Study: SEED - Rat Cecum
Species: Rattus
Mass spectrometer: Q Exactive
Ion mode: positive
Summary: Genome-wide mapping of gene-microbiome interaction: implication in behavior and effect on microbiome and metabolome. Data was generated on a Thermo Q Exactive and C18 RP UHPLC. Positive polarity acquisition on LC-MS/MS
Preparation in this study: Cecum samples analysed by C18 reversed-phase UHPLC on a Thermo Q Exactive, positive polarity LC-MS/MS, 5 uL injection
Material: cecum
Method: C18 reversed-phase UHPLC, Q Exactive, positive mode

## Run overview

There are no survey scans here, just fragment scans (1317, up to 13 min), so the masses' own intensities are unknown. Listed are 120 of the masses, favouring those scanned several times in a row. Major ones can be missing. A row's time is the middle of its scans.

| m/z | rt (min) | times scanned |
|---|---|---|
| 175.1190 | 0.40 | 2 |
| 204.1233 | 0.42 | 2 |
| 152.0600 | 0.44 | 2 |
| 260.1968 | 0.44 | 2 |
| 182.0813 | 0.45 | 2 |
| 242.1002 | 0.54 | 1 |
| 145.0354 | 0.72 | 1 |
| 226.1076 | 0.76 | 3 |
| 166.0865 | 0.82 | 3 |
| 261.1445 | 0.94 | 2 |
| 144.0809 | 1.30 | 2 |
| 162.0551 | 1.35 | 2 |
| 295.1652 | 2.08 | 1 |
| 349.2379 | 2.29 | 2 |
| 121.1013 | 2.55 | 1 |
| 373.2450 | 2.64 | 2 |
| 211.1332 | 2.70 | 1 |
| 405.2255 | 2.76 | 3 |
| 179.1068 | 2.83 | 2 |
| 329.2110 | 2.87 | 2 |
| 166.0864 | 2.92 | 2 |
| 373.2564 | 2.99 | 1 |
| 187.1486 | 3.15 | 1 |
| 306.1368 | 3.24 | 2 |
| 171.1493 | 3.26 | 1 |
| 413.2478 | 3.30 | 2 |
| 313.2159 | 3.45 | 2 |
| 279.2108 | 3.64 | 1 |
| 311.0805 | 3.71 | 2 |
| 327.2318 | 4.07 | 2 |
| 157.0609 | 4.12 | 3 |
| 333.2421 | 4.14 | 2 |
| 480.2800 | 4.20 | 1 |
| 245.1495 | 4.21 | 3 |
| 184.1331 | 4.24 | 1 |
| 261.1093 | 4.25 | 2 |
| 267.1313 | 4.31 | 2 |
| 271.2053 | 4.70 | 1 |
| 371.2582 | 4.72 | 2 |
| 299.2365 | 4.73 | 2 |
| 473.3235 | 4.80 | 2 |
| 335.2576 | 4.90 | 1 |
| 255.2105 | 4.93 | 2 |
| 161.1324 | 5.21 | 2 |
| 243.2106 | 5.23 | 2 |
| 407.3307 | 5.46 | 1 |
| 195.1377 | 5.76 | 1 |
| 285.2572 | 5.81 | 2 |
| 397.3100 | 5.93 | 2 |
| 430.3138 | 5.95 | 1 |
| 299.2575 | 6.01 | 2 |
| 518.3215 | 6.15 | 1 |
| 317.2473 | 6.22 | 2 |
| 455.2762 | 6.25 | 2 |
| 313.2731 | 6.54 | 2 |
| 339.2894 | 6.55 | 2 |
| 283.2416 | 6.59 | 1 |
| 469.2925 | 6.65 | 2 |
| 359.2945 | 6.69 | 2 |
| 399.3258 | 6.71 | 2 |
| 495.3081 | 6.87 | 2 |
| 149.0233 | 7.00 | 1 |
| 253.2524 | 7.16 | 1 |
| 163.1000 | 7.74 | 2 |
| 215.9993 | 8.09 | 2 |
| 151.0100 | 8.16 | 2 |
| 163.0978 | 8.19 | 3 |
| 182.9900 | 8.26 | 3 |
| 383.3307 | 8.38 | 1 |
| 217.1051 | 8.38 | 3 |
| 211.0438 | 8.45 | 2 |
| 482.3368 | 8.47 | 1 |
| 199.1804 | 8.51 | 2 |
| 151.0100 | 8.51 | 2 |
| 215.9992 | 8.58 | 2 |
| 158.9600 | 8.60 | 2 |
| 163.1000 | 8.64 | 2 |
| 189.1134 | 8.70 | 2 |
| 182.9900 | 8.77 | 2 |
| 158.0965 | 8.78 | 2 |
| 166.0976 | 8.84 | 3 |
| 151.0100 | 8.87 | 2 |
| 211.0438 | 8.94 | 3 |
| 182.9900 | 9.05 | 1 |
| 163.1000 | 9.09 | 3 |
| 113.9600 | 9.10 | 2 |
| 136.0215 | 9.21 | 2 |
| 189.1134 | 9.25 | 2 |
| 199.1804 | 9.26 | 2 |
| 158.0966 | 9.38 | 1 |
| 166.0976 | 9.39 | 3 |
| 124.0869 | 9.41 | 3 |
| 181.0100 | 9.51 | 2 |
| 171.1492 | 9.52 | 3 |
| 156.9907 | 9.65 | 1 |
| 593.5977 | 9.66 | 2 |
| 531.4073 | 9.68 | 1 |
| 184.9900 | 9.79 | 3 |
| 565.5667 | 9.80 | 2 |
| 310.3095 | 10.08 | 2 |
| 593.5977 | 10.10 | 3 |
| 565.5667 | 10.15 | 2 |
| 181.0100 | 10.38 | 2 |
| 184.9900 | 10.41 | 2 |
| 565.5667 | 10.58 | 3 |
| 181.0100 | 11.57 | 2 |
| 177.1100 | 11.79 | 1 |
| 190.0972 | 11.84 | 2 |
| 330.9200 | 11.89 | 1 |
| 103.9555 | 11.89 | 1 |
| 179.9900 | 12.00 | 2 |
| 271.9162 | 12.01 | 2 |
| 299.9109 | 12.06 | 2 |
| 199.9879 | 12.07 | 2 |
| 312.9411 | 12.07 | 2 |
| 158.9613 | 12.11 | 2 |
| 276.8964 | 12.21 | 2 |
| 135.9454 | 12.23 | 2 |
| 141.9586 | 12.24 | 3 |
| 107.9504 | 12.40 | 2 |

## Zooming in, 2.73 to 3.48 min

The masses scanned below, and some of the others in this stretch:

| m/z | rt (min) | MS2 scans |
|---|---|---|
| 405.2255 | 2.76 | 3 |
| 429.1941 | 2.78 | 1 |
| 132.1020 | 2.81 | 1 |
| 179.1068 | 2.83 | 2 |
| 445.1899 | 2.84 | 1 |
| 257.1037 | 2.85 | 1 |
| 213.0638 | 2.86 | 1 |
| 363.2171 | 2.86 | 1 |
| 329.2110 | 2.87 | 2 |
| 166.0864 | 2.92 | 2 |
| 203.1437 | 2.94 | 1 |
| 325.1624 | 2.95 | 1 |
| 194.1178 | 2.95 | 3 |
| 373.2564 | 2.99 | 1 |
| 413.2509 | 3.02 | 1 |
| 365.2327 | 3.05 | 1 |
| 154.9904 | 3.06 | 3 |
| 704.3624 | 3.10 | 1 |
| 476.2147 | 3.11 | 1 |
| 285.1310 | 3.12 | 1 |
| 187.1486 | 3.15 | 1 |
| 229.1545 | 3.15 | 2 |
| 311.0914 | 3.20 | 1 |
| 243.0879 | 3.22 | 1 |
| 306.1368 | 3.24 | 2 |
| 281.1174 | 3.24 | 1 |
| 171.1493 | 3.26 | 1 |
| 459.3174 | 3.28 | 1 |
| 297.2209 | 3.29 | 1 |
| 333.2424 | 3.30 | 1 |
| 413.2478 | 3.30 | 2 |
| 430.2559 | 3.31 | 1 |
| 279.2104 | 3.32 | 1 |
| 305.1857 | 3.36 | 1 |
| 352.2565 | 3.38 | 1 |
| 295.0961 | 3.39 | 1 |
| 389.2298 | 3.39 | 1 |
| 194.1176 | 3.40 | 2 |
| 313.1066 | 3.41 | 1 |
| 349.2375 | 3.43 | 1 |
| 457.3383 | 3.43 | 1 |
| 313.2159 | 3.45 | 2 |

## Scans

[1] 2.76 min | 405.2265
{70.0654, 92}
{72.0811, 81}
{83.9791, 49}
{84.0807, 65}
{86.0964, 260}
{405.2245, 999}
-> Small ions: 86.0964 C5H12N+, 84.0807 C5H10N+, 72.0811 C4H10N+, 70.0654 C4H8N+.

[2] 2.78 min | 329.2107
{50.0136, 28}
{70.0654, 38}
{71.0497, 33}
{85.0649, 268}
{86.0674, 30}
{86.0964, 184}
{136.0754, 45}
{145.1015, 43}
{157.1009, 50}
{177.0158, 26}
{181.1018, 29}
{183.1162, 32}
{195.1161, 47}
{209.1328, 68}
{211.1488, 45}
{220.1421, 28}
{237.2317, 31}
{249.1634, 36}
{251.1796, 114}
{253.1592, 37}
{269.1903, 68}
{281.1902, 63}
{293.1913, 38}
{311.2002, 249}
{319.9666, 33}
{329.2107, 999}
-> Mass differences fit H2O to 311.2002, C2H4O2 to 269.1903. Small ions: 157.1009 C12H13+, 145.1015 C11H13+, 136.0754 C8H10NO+, 86.0964 C5H12N+, 85.0649 C5H9O+, 71.0497 C4H7O+, 70.0654 C4H8N+.

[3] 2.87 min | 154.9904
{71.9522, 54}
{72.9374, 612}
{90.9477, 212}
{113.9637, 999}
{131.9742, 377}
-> Reads as inorganic or metal-containing ion. Estimated probability 0.80.

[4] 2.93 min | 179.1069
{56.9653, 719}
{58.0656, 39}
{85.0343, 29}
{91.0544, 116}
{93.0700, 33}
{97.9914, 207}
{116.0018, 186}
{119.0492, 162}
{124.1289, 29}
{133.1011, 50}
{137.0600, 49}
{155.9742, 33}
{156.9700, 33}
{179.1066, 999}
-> The ion is C11H15O2+. A better scan would help confirm this.

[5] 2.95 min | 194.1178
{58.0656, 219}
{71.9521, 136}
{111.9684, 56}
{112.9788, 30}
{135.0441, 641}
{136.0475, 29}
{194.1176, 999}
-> Ion C11H16NO2+, likely [M]+ of C11H16NO2; structure open. Estimated probability 0.81.
Candidates for C11H16NO2 [M]+, with the chance of each:
- (4-carboxyphenyl)methyl-trimethylazanium, C[N+](C)(C)Cc1ccc(C(=O)O)cc1, p=48%
- (3-carboxyphenyl)methyl-trimethylazanium, C[N+](C)(C)Cc1cccc(C(=O)O)c1, p=3%
- something else, p=49%
Peak assignments:
- 194.1176: C11H16NO2+ precursor
- 135.0441: C8H7O2+
- 58.0656: C3H8N+

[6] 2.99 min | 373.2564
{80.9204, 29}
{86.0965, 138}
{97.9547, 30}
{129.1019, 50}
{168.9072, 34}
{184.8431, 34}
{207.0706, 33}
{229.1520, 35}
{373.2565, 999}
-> Small ions: 129.1019 C6H13N2O+, 86.0965 C5H12N+.

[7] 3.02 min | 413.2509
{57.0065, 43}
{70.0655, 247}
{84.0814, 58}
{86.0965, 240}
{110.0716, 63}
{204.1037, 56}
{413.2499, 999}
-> Small ions: 110.0716 C5H8N3+, 86.0965 C5H12N+, 70.0655 C4H8N+.

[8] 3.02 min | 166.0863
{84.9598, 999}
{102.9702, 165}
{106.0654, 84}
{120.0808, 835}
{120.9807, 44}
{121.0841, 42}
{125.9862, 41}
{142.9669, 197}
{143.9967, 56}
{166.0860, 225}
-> The ion is C9H12NO2+. Much of the strong signal is not assigned to this ion.

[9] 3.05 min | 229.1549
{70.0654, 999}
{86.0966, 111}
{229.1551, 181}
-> Ion formula probably C11H21N2O3+. Estimated probability 0.64. Likely class: Carboxylic acids and derivatives.
Candidates for C11H20N2O3 [M+H]+, with the chance of each:
- Pro-ile, CCC(C)C(NC(=O)C1CCCN1)C(=O)O, p=35%
- something else, p=65%
Peak assignments:
- 229.1551: C11H21N2O3+ precursor
- 86.0966: C5H12N+
- 70.0654: C4H8N+

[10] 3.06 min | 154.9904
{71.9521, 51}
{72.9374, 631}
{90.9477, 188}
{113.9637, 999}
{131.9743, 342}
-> Reads as inorganic or metal-containing ion. Estimated probability 0.80.

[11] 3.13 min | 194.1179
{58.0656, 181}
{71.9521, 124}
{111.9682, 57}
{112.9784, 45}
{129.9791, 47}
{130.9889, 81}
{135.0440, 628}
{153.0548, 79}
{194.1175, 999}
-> Ion C11H16NO2+, likely [M]+ of C11H16NO2; structure open. Estimated probability 0.80.
Candidates for C11H16NO2 [M]+, with the chance of each:
- (4-carboxyphenyl)methyl-trimethylazanium, C[N+](C)(C)Cc1ccc(C(=O)O)cc1, p=48%
- (3-carboxyphenyl)methyl-trimethylazanium, C[N+](C)(C)Cc1cccc(C(=O)O)c1, p=3%
- something else, p=49%
Peak assignments:
- 194.1175: C11H16NO2+ precursor
- 135.0440: C8H7O2+
- 58.0656: C3H8N+

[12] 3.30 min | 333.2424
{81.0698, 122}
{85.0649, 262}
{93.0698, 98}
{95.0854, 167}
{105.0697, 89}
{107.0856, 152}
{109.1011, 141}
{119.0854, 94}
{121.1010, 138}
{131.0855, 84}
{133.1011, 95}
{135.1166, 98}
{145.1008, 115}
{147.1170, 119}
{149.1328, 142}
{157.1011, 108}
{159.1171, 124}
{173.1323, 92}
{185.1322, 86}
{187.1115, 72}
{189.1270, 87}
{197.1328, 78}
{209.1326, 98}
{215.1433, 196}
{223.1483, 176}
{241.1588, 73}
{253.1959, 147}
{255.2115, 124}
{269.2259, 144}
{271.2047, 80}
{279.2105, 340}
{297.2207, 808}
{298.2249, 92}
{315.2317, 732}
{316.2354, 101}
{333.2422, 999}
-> C21H32O3, [M+H]+: Alfaxalone or an isomer (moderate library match). CC(=O)C1CCC2C3CCC4CC(O)CCC4(C)C3C(=O)CC12C.
Peak assignments:
- 333.2422: C21H33O3+ precursor
- 315.2317: C21H31O2+
- 297.2207: C21H29O+
- 279.2105: C21H27+
- 255.2115: C19H27+
- 215.1433: C15H19O+
- 185.1322: C14H17+
- 173.1323: C13H17+
- 159.1171: C12H15+
- 157.1011: C12H13+
- 149.1328: C11H17+
- 147.1170: C11H15+
- 145.1008: C11H13+
- 135.1166: C10H15+
- 133.1011: C10H13+
- 131.0855: C10H11+
- 121.1010: C9H13+
- 119.0854: C9H11+
- 109.1011: C8H13+
- 107.0856: C8H11+
- 105.0697: C8H9+
- 95.0854: C7H11+
- 93.0698: C7H9+
- 85.0649: C5H9O+
- 81.0698: C6H9+

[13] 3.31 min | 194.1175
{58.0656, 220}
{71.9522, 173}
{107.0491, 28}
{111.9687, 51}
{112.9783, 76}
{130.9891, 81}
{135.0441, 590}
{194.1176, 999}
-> Ion C11H16NO2+, likely [M]+ of C11H16NO2; structure open. Estimated probability 0.81.
Candidates for C11H16NO2 [M]+, with the chance of each:
- (4-carboxyphenyl)methyl-trimethylazanium, C[N+](C)(C)Cc1ccc(C(=O)O)cc1, p=48%
- (3-carboxyphenyl)methyl-trimethylazanium, C[N+](C)(C)Cc1cccc(C(=O)O)c1, p=3%
- something else, p=49%
Peak assignments:
- 194.1176: C11H16NO2+ precursor
- 135.0441: C8H7O2+
- 107.0491: C7H7O+
- 58.0656: C3H8N+

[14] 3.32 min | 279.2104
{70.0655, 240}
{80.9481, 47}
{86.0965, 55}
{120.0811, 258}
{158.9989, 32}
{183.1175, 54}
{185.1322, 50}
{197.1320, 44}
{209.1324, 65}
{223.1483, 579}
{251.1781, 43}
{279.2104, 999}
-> Mass differences fit C4H8 to 223.1483. Small ions: 86.0965 C5H12N+, 70.0655 C4H8N+.

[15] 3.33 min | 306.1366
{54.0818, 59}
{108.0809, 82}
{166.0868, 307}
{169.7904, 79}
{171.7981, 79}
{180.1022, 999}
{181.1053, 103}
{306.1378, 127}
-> Ion C13H24NO5S+, likely [M+H]+ of C13H23NO5S; structure open. A better scan would help confirm this. Estimated probability 0.91.
Peak assignments:
- 306.1378: C13H24NO5S+ precursor
- 180.1022: C10H14NO2+
- 166.0868: C9H12NO2+
- 108.0809: C7H10N+

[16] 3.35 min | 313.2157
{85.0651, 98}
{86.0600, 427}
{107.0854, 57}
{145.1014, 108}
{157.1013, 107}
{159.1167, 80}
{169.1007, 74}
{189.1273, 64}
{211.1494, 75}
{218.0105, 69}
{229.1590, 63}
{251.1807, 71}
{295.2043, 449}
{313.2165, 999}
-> The ion is C21H29O2+.

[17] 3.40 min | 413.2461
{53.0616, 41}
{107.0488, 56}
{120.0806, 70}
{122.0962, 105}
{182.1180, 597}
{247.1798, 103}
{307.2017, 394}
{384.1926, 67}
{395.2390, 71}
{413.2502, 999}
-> Tentative formulas, best first: C21H37N2O4S+ 0.71. Top candidate: [M+H]+ of C21H36N2O4S. If C21H37N2O4S+: fragments: 307.2017 C17H27N2O3+, 247.1798 C15H23N2O+, 182.1180 C10H16NO2+, 122.0962 C8H12N+, 120.0806 C8H10N+, 107.0488 C7H7O+.

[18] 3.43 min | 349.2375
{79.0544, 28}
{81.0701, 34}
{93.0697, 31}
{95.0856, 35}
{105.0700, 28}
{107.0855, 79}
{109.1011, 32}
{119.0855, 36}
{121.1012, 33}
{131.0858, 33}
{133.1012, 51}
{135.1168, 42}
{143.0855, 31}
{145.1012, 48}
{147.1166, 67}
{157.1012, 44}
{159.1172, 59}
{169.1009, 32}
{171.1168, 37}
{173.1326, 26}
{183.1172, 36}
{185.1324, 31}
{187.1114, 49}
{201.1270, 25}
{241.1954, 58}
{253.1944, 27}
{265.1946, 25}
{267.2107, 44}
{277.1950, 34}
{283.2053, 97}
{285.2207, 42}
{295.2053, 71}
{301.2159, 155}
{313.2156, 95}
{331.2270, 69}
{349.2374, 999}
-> Tentatively Alfadolone, CC12CC(=O)C3C(CCC4CC(O)CCC43C)C1CCC2C(=O)CO (C21H32O4, [M+H]+). Estimated probability 0.61.
Candidates for C21H32O4 [M+H]+, with the chance of each:
- Alfadolone, CC12CC(=O)C3C(CCC4CC(O)CCC43C)C1CCC2C(=O)CO, p=61%
- CC(=O)C1(O)CCC2C3CCC4CC(O)CCC4(C)C3C(=O)CC21C, p=7%
- CC12CCCCC1CCC1C2C2CC3(C(O)O2)C(C(=O)CO)CCC13, p=5%
- CC12CCC(O)CC1CCC1C2C(=O)CC2(C)C1CCC(=O)C2(C)O, p=4%
- something else, p=23%
Peak assignments:
- 349.2374: C21H33O4+ precursor
- 331.2270: C21H31O3+
- 313.2156: C21H29O2+
- 301.2159: C20H29O2+
- 295.2053: C21H27O+
- 285.2207: C20H29O+
- 283.2053: C20H27O+
- 277.1950: C21H25+
- 267.2107: C20H27+
- 265.1946: C20H25+
- 253.1944: C19H25+
- 241.1954: C18H25+
- 201.1270: C14H17O+
- 187.1114: C13H15O+
- 185.1324: C14H17+
- 183.1172: C14H15+
- 173.1326: C13H17+
- 171.1168: C13H15+
- 169.1009: C13H13+
- 159.1172: C12H15+
- 157.1012: C12H13+
- 147.1166: C11H15+
- 145.1012: C11H13+
- 143.0855: C11H11+
- 135.1168: C10H15+
- 133.1012: C10H13+
- 131.0858: C10H11+
- 121.1012: C9H13+
- 119.0855: C9H11+
- 109.1011: C8H13+
- 107.0855: C8H11+
- 105.0700: C8H9+
- 95.0856: C7H11+
- 93.0697: C7H9+
- 81.0701: C6H9+
- 79.0544: C6H7+

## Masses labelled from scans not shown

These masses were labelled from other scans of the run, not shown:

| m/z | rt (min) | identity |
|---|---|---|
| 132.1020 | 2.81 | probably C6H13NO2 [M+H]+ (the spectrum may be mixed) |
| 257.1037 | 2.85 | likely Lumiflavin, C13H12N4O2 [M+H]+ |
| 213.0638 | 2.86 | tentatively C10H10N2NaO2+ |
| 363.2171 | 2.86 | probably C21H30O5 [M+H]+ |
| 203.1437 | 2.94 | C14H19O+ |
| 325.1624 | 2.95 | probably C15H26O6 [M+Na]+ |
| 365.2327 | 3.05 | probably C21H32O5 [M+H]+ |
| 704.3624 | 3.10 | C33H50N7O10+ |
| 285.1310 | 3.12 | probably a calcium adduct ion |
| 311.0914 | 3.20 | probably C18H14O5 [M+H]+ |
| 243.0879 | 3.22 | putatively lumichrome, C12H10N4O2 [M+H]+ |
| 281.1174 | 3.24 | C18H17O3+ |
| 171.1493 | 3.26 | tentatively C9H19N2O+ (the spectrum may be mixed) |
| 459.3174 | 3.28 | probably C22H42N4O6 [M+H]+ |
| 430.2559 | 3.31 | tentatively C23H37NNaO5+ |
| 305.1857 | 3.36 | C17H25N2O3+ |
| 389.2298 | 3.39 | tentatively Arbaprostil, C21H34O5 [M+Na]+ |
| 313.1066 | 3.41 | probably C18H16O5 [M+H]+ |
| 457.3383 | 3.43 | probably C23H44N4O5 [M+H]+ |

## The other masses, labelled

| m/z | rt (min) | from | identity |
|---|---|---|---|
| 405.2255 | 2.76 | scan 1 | unassigned |
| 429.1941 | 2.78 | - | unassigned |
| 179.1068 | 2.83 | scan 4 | probably C11H15O2+ |
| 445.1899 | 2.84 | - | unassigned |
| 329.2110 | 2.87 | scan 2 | unassigned |
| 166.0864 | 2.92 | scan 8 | probably C9H12NO2+ (the spectrum may be mixed) |
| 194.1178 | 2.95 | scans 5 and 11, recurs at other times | probably C11H16NO2 [M]+ (perhaps background, or a peak's tail) |
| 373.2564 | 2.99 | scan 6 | unassigned |
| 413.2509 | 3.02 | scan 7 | unassigned |
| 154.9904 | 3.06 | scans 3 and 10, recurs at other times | probably an inorganic or metal-containing ion (perhaps background, or a peak's tail) |
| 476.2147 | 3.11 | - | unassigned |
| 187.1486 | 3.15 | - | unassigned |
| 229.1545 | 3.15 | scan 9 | tentatively C11H21N2O3+ |
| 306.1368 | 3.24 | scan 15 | probably C13H23NO5S [M+H]+ |
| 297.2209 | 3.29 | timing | probably [M+H-2H2O]+ of the molecule that gives 333.2424 (tentatively Alfaxalone or an isomer) |
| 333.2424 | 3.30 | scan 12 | tentatively Alfaxalone or an isomer, C21H32O3 [M+H]+ |
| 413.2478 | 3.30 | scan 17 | unassigned |
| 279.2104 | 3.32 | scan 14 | unassigned |
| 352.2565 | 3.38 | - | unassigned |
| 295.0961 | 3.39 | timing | probably [M+H-H2O]+ of the molecule that gives 313.1066 (C18H16O5) |
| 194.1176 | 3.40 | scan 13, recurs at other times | probably C11H16NO2 [M]+ (perhaps background, or a peak's tail) |
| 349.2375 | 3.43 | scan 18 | tentatively Alfadolone, C21H32O4 [M+H]+ |
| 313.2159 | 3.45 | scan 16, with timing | probably [M+H-2H2O]+ of the molecule that gives 349.2375 (tentatively Alfadolone) |

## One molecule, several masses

- At 3.30 min, 2 masses probably come from one molecule, tentatively Alfaxalone or an isomer (C21H32O3): 333.2424 [M+H]+ and 297.2209 [M+H-2H2O]+.
- At 3.41 min, 2 masses probably come from one molecule, C18H16O5: 313.1066 [M+H]+ and 295.0961 [M+H-H2O]+.
- At 3.43 min, 2 masses probably come from one molecule, tentatively Alfadolone (C21H32O4): 349.2375 [M+H]+ and 313.2159 [M+H-2H2O]+.